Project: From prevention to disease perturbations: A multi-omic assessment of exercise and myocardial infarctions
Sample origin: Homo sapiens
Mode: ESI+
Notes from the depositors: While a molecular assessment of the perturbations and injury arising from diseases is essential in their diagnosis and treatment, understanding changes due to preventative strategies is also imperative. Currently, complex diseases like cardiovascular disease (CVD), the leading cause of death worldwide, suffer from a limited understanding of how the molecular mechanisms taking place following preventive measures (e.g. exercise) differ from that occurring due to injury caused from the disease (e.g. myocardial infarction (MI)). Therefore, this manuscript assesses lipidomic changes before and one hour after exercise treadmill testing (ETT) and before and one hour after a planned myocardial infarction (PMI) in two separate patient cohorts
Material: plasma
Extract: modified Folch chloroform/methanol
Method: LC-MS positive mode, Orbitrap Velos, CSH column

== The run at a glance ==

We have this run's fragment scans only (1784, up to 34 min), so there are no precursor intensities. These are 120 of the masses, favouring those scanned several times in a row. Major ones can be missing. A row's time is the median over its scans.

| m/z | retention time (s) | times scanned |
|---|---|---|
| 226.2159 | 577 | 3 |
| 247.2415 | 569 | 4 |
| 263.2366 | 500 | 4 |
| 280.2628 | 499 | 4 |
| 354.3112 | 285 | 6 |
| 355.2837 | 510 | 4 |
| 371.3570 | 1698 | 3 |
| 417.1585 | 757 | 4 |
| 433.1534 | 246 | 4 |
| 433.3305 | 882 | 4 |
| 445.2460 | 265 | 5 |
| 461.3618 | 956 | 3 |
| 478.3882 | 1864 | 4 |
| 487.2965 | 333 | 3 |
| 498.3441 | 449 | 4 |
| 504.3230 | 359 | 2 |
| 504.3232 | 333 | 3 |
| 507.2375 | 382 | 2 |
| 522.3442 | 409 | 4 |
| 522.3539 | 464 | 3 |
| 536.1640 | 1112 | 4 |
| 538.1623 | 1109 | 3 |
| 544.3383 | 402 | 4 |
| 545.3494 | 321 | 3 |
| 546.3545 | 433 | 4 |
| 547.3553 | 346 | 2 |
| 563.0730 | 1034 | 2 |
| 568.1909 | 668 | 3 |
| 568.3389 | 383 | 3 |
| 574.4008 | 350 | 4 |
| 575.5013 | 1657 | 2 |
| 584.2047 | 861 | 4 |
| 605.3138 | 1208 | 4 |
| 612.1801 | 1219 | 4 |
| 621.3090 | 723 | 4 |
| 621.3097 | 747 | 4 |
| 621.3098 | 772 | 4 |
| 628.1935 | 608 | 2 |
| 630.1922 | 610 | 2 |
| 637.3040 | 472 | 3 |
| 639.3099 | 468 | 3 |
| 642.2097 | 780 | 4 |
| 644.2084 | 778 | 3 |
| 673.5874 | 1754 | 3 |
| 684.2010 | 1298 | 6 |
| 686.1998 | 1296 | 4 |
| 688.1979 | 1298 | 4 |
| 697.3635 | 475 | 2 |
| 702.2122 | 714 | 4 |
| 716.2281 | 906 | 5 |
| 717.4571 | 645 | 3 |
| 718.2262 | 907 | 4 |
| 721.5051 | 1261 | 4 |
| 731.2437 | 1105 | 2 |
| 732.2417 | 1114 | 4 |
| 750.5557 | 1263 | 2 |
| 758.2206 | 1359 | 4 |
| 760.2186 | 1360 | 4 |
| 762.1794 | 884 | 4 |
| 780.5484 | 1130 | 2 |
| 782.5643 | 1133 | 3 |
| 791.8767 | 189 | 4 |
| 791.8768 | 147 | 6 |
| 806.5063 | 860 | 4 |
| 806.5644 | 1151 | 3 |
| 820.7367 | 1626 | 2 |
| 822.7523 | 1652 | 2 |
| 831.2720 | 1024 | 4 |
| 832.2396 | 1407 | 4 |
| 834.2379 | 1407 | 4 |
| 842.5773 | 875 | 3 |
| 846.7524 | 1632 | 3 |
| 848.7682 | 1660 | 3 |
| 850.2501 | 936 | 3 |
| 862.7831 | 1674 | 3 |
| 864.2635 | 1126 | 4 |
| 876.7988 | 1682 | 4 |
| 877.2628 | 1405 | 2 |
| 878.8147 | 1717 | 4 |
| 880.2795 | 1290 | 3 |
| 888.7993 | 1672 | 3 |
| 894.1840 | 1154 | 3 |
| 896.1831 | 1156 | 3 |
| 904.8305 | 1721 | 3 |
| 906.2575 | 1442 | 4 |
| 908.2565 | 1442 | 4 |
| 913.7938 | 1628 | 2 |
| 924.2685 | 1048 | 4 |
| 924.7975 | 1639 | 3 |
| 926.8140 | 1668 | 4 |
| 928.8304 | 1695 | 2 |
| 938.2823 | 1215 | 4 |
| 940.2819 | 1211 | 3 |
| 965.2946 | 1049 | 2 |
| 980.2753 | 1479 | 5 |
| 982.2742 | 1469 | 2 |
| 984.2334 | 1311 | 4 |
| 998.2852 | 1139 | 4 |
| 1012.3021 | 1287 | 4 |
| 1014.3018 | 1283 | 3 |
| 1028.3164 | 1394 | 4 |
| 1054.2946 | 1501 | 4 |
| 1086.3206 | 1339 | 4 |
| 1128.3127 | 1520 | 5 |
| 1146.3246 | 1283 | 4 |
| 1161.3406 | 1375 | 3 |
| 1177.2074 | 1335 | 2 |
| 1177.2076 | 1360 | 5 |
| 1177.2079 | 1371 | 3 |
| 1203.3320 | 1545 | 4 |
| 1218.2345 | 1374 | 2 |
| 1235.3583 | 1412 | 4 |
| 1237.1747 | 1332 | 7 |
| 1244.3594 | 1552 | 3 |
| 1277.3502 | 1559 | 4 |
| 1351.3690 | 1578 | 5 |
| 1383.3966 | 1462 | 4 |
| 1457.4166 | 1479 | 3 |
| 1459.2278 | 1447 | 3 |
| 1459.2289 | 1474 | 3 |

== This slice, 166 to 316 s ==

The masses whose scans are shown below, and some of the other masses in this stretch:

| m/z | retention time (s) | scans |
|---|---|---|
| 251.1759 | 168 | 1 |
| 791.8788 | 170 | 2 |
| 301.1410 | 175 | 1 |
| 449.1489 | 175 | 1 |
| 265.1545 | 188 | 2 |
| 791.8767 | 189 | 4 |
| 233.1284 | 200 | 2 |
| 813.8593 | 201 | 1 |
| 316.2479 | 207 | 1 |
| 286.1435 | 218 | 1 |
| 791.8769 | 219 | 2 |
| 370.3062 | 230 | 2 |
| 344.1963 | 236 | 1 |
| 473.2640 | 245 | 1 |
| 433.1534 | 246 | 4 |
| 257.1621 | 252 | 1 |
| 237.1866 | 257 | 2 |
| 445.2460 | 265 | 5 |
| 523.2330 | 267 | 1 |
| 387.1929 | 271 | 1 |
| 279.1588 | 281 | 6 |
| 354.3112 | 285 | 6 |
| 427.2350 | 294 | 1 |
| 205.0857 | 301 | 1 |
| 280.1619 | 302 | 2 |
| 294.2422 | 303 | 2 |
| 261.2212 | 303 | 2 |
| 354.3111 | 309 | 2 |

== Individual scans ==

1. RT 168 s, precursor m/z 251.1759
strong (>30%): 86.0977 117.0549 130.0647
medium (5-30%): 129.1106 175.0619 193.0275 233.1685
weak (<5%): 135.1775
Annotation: Formula: undetermined. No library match.

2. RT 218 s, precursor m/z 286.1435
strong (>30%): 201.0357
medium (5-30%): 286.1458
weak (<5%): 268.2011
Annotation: Tentative composition C17H20NO3+. This scan alone may not settle the call. Much of the strong signal is not assigned to this ion.

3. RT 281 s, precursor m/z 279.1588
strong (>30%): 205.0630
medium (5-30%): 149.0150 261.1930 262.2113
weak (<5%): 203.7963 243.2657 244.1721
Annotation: The ion is C16H23O4+. This scan alone may not settle the call. Much of the strong signal is not assigned to this ion.

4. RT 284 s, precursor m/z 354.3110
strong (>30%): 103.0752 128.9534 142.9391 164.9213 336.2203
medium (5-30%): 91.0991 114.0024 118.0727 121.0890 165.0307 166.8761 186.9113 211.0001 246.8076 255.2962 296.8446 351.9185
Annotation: Reads as siloxane background ion. This scan alone may not settle the call.

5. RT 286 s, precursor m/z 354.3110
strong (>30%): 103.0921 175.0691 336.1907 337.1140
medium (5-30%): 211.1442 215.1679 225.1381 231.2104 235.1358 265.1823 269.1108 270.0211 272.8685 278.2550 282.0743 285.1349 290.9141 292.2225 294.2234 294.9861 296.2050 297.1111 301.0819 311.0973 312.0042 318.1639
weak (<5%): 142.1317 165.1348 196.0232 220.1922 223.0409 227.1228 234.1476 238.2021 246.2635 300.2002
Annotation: Reads as siloxane background ion. This scan alone may not settle the call.

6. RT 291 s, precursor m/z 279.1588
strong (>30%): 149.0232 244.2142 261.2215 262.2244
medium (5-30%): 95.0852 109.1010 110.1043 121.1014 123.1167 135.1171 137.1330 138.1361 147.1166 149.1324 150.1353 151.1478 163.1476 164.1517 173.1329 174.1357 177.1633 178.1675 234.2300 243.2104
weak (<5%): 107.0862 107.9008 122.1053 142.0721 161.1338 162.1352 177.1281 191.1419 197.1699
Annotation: Likely formula C16H22O4 ([M+H]+, ion C16H23O4+).

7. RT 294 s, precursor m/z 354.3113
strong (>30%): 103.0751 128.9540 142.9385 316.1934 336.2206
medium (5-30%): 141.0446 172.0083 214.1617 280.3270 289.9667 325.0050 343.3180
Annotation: Tentative composition C20H40N3O2+. This scan alone may not settle the call.

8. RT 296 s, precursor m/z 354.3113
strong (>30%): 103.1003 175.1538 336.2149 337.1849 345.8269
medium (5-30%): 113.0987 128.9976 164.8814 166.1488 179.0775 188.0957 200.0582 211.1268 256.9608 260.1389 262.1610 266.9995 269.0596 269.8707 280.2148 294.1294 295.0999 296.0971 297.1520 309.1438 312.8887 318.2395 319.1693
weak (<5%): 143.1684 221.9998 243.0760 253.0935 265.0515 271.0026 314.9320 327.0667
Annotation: Tentative composition C20H40N3O2+. This scan alone may not settle the call. Much of the strong signal is not assigned to this ion.

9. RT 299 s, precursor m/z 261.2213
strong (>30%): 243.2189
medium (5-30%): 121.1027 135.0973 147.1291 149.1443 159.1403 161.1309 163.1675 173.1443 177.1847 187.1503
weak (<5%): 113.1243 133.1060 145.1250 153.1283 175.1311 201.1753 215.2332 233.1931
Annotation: Tentative composition C18H29O+. This scan alone may not settle the call. Much of the strong signal is not assigned to this ion.

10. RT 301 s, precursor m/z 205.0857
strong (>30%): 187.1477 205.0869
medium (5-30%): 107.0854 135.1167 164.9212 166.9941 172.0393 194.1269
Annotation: Tentative composition C12H13O3+. This scan alone may not settle the call.

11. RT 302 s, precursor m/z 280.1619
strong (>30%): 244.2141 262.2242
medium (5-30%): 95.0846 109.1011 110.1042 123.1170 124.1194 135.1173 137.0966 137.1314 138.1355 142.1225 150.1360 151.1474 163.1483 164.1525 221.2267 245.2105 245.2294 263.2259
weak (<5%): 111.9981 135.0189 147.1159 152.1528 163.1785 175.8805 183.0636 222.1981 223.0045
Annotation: By mass alone: 142.1225 C8H16NO+, 137.0966 C9H13O+, 123.1170 C9H15+, 109.1011 C8H13+. Formula: undetermined. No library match.

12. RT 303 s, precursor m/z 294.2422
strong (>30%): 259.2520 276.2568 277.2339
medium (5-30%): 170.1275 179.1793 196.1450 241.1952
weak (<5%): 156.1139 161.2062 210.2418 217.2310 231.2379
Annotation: The ion is C18H32NO2+. This scan alone may not settle the call. Much of the strong signal is not assigned to this ion.

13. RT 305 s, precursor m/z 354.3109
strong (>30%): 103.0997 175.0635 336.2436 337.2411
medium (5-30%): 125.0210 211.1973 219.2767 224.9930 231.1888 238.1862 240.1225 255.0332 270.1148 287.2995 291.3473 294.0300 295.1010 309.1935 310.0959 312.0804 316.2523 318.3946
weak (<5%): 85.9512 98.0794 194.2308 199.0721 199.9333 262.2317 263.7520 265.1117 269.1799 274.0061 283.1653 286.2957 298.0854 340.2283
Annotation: Tentative composition C20H40N3O2+. This scan alone may not settle the call. Much of the strong signal is not assigned to this ion.

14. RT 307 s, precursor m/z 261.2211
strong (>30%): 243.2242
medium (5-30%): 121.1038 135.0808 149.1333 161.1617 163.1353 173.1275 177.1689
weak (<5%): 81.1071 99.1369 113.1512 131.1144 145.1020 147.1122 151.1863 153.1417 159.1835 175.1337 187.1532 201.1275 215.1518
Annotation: The ion is C18H29O+. This scan alone may not settle the call. Much of the strong signal is not assigned to this ion.

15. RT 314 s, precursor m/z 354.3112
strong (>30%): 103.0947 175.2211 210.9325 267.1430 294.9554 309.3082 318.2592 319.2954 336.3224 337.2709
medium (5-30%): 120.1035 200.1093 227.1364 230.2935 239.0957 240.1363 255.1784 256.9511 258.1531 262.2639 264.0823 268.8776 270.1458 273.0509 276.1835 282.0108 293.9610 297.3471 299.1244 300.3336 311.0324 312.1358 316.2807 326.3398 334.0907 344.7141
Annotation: Reads as siloxane background ion. This scan alone may not settle the call.

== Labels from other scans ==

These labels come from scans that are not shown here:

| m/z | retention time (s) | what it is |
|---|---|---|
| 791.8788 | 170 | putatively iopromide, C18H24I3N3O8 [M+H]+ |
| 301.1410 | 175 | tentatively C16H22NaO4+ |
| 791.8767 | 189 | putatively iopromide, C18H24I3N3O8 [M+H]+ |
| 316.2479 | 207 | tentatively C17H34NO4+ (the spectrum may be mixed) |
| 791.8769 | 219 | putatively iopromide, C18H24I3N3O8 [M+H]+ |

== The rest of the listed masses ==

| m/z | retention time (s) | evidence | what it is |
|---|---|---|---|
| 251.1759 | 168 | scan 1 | unassigned |
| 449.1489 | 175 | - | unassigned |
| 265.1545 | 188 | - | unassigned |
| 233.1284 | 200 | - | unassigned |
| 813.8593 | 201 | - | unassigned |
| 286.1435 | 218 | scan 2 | tentatively C17H20NO3+ (the spectrum may be mixed) |
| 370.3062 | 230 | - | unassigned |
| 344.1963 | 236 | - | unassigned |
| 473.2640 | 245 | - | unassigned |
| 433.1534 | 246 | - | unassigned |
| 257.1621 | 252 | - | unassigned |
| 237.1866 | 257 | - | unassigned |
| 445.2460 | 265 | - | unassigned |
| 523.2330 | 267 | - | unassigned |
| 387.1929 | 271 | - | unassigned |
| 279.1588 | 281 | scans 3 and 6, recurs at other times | probably C16H22O4 [M+H]+ (perhaps background, or a peak's tail) |
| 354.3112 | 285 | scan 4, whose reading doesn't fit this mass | unassigned |
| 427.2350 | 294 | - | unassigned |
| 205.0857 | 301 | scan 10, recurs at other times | tentatively C12H13O3+ (perhaps background, or a peak's tail) |
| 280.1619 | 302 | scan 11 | unassigned |
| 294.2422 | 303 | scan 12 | probably C18H32NO2+ (the spectrum may be mixed) |
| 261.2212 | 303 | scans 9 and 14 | tentatively C18H29O+ (the spectrum may be mixed) |
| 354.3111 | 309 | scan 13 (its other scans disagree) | tentatively C20H40N3O2+ (the spectrum may be mixed) |